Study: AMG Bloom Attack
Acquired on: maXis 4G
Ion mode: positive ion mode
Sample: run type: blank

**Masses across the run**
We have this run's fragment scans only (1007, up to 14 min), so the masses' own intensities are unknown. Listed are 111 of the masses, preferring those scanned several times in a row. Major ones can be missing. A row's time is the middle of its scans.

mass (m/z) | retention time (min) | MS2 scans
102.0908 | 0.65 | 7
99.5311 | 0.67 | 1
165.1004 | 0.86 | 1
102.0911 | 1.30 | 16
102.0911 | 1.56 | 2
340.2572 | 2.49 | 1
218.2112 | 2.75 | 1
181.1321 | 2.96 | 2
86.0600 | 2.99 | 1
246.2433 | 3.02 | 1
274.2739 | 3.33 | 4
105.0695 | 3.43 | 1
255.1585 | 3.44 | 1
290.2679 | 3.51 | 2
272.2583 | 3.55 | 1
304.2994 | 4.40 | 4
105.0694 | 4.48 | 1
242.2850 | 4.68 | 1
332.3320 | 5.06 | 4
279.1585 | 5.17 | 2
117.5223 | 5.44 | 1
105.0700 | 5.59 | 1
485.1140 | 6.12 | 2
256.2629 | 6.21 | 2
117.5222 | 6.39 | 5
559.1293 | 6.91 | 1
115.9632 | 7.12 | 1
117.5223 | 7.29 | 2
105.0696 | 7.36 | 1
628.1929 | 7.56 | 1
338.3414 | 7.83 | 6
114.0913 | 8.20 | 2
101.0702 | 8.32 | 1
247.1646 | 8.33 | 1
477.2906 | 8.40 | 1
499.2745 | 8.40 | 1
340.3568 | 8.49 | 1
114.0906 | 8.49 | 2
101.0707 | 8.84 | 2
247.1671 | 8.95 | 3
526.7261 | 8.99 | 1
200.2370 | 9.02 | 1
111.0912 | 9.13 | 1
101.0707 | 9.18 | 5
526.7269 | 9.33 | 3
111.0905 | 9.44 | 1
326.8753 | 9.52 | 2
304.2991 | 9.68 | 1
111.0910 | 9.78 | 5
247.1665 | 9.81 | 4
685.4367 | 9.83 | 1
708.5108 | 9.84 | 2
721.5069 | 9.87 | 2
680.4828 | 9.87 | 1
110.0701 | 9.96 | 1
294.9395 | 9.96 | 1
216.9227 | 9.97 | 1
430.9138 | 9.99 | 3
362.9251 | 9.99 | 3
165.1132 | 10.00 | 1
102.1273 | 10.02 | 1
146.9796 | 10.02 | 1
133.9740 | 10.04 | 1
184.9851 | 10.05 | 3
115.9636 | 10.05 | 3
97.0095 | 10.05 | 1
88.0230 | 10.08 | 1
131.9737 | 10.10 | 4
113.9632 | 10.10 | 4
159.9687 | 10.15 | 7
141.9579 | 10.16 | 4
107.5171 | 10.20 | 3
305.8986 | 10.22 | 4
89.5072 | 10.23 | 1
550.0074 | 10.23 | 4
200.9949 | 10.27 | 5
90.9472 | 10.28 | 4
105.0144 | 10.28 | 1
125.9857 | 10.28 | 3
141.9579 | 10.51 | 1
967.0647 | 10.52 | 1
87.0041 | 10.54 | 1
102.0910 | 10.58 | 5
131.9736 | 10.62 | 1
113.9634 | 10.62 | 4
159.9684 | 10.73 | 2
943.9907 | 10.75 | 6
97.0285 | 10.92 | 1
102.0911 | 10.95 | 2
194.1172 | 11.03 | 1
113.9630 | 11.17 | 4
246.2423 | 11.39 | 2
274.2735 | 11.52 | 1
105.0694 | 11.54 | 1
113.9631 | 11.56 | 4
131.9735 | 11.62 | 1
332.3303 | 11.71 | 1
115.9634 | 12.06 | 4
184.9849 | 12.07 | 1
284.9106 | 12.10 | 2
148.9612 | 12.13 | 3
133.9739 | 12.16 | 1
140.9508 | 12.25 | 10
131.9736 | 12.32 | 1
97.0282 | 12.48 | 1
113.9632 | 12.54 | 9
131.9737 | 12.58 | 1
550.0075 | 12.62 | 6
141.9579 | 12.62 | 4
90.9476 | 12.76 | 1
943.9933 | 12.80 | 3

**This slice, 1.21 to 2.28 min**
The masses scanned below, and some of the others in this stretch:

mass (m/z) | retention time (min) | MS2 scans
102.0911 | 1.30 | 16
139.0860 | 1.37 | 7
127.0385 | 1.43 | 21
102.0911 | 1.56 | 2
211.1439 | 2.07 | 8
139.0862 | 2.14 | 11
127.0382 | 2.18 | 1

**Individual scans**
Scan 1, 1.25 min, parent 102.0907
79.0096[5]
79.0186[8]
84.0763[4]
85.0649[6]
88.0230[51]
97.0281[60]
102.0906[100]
Ion formula probably C5H12NO+. A better scan would help confirm this. Some main peaks are unassigned, so the spectrum may be mixed.

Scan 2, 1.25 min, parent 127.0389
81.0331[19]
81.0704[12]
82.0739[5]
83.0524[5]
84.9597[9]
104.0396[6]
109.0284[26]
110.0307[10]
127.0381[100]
Ion formula C6H7O3+; adduct and structure open. A better scan would help confirm this.

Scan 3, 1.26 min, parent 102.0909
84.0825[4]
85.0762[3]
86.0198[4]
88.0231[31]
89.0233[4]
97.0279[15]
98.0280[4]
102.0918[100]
Ion formula probably C5H12NO+. A better scan would help confirm this.

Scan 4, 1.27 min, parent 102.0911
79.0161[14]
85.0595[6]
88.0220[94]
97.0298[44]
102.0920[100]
Ion formula probably C5H12NO+. A better scan would help confirm this. Some main peaks are unassigned, so the spectrum may be mixed.

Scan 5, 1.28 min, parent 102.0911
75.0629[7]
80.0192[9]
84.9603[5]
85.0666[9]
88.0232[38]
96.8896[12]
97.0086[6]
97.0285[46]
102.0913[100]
Ion formula probably C5H12NO+. A better scan would help confirm this.

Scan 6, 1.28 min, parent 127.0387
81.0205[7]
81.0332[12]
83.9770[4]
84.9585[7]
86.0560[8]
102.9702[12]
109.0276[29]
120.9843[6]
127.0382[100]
Ion formula C6H7O3+; adduct and structure open.

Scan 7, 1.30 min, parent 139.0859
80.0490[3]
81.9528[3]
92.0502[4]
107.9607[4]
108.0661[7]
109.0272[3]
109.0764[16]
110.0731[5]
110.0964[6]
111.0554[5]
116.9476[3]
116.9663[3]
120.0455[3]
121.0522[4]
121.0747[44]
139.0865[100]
Ion formula probably C7H11N2O+.
Annotated peaks:
80.0490: C5H6N+ loss of C2H5NO
92.0502: C6H6N+ loss of CH5NO
109.0764: C6H9N2+ loss of CH2O
111.0554: C5H7N2O+ loss of C2H4
121.0747: C7H9N2+ loss of H2O
139.0865: C7H11N2O+ (precursor)

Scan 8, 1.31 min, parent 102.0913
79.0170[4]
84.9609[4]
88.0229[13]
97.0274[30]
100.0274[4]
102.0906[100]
Ion formula probably C5H12NO+. A better scan would help confirm this.

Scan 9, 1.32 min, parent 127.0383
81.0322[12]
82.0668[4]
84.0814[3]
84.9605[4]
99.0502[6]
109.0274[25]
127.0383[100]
Losses from the precursor: H2O to 109.0274, CH2O2 to 81.0322. No formula scored well. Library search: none.

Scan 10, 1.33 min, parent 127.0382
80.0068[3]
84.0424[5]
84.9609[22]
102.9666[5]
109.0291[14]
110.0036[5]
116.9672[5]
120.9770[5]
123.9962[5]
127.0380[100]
Ion formula probably C6H7O3+.

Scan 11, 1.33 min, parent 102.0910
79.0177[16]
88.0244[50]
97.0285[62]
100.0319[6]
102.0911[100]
Ion formula probably C5H12NO+. Some main peaks are unassigned, so the spectrum may be mixed.

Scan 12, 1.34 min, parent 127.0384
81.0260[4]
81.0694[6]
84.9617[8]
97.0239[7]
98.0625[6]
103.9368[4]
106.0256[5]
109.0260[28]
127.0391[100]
Ion formula C6H7O3+; adduct and structure open. A better scan would help confirm this.

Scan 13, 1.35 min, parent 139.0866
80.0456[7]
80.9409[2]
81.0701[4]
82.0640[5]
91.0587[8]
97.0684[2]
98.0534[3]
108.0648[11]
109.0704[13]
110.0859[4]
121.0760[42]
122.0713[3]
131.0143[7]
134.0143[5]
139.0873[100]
Ion C7H11N2O+, likely [M+H]+ of C7H10N2O; structure open.

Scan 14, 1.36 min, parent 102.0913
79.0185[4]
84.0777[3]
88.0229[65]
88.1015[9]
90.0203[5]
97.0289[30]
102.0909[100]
Ion formula probably C5H12NO+. A better scan would help confirm this.

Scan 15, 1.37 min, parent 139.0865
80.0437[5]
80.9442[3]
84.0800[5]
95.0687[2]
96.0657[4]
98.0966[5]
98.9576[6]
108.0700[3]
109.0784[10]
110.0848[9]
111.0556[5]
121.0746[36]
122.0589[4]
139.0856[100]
Ion C7H11N2O+, likely [M+H]+ of C7H10N2O; structure open. A better scan would help confirm this.
Annotated peaks:
84.0800: C5H10N+ loss of C2HNO
111.0556: C5H7N2O+ loss of C2H4
121.0746: C7H9N2+ loss of H2O
122.0589: C7H8NO+ loss of NH3
139.0856: C7H11N2O+ (precursor)

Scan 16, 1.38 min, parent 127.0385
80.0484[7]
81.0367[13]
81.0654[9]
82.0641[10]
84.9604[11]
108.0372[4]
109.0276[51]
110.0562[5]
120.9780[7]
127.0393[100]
Ion formula C6H7O3+; adduct and structure open. A better scan would help confirm this.

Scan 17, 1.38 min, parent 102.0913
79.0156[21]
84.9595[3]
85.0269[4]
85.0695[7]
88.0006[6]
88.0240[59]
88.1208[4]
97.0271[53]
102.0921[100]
Ion formula probably C5H12NO+. A better scan would help confirm this. Some main peaks are unassigned, so the spectrum may be mixed.

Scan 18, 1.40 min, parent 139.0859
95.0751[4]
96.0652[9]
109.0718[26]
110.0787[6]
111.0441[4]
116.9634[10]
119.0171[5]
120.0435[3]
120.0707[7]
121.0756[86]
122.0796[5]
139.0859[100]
Ion formula C7H11N2O+; adduct and structure open. A better scan would help confirm this.
Annotated peaks:
121.0756: C7H9N2+ loss of H2O
139.0859: C7H11N2O+ (precursor)

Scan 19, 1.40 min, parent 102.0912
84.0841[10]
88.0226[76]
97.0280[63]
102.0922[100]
Ion formula probably C5H12NO+. Some main peaks are unassigned, so the spectrum may be mixed.

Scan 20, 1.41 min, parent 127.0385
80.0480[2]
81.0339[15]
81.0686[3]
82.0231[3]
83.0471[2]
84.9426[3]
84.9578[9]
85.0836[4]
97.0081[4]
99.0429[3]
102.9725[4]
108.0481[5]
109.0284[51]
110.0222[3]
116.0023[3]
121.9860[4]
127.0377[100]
Ion formula C6H7O3+; adduct and structure open. A better scan would help confirm this.
Annotated peaks:
81.0339: C5H5O+ loss of CH2O2
99.0429: C5H7O2+ loss of CO
109.0284: C6H5O2+ loss of H2O
127.0377: C6H7O3+ (precursor)

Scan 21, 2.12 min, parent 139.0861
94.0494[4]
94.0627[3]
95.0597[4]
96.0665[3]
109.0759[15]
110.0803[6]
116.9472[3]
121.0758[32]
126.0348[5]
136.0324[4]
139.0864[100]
Ion C7H11N2O+, likely [M+H]+ of C7H10N2O; structure open.
Annotated peaks:
95.0597: C5H7N2+ loss of C2H4O
109.0759: C6H9N2+ loss of CH2O
121.0758: C7H9N2+ loss of H2O
139.0864: C7H11N2O+ (precursor)
Possible structures for C7H10N2O [M+H]+ (probability):
2-(3-methylpyrazin-2-yl)ethanol, Cc1nccnc1CCO: 0.23
2-(6-methylpyrazin-2-yl)ethanol, Cc1cncc(CCO)n1: 0.21
2-(5-methylpyrazin-2-yl)ethanol, Cc1cnc(CCO)cn1: 0.05
3-(2-methyl-1H-imidazol-5-yl)prop-2-en-1-ol, Cc1ncc(C=CCO)[nH]1: 0.03
other: 0.48

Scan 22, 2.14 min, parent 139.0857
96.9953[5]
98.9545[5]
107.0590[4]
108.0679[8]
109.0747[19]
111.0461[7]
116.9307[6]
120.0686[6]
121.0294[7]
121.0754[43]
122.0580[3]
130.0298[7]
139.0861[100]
Ion C7H11N2O+, likely [M+H]+ of C7H10N2O; structure open.
Annotated peaks:
107.0590: C6H7N2+ loss of CH4O
109.0747: C6H9N2+ loss of CH2O
121.0754: C7H9N2+ loss of H2O
139.0861: C7H11N2O+ (precursor)
Possible structures for C7H10N2O [M+H]+ (probability):
2-(6-methylpyrazin-2-yl)ethanol, Cc1cncc(CCO)n1: 0.03
(5-cyclopropyl-1H-imidazol-2-yl)methanol, OCc1ncc(C2CC2)[nH]1: 0.03
3-(1H-imidazol-2-yl)but-3-en-1-ol, C=C(CCO)c1ncc[nH]1: 0.03
2-(2-methylidene-1H-pyrazin-3-yl)ethanol, C=C1NC=CN=C1CCO: 0.03
3-(2-methyl-1H-imidazol-5-yl)prop-2-en-1-ol, Cc1ncc(C=CCO)[nH]1: 0.03
other: 0.85

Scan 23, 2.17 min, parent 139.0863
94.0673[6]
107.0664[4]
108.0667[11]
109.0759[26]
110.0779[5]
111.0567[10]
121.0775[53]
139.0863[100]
Ion formula probably C7H11N2O+. A better scan would help confirm this.

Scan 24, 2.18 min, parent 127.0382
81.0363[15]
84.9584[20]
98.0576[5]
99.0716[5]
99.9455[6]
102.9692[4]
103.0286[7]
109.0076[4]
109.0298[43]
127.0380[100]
Ion formula probably C6H7O3+. A better scan would help confirm this.

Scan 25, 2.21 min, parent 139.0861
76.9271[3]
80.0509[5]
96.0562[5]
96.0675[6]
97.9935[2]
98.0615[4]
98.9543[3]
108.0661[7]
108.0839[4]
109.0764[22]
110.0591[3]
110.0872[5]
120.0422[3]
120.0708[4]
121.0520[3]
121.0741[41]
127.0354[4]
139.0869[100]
Ion C7H11N2O+, likely [M+H]+ of C7H10N2O; structure open.
Annotated peaks:
80.0509: C5H6N+ loss of C2H5NO
98.0615: C5H8NO+ loss of C2H3N
109.0764: C6H9N2+ loss of CH2O
110.0591: C6H8NO+ loss of CH3N
121.0741: C7H9N2+ loss of H2O
139.0869: C7H11N2O+ (precursor)
Possible structures for C7H10N2O [M+H]+ (probability):
2-(6-methylpyrazin-2-yl)ethanol, Cc1cncc(CCO)n1: 0.03
(5-cyclopropyl-1H-imidazol-2-yl)methanol, OCc1ncc(C2CC2)[nH]1: 0.03
3-(1H-imidazol-2-yl)but-3-en-1-ol, C=C(CCO)c1ncc[nH]1: 0.03
2-(2-methylidene-1H-pyrazin-3-yl)ethanol, C=C1NC=CN=C1CCO: 0.03
3-(2-methyl-1H-imidazol-5-yl)prop-2-en-1-ol, Cc1ncc(C=CCO)[nH]1: 0.03
other: 0.85

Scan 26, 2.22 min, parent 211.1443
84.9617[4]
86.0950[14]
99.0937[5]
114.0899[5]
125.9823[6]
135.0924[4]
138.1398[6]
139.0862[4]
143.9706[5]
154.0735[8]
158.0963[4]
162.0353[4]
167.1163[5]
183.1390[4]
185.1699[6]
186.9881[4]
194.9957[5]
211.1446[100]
Ion formula C11H19N2O2+; adduct and structure open. A better scan would help confirm this.

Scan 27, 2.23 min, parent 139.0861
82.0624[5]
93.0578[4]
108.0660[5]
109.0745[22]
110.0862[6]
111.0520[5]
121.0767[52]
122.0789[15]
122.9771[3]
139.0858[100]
Ion C7H11N2O+, likely [M+H]+ of C7H10N2O; structure open. A better scan would help confirm this.
Annotated peaks:
109.0745: C6H9N2+ loss of CH2O
121.0767: C7H9N2+ loss of H2O
139.0858: C7H11N2O+ (precursor)

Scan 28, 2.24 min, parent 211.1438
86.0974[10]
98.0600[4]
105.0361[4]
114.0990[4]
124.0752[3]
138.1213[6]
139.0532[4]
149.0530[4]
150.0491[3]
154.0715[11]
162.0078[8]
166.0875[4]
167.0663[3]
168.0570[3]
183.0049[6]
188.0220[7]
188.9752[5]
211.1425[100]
Ion formula probably C11H19N2O2+. A better scan would help confirm this.

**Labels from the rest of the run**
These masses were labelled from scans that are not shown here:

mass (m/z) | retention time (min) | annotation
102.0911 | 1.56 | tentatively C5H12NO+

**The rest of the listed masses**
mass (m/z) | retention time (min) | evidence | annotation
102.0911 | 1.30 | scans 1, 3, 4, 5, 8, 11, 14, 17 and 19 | tentatively C5H12NO+ (the spectrum may be mixed)
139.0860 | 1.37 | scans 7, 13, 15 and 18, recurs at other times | probably C7H10N2O [M+H]+ (perhaps background, or a peak's tail)
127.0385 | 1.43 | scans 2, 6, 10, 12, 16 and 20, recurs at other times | probably C6H7O3+ (perhaps background, or a peak's tail)
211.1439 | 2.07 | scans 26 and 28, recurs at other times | probably C11H19N2O2+ (perhaps background, or a peak's tail)
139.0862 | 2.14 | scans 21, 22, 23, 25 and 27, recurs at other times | probably C7H10N2O [M+H]+ (perhaps background, or a peak's tail)
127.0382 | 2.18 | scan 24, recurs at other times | tentatively C6H7O3+ (perhaps background, or a peak's tail)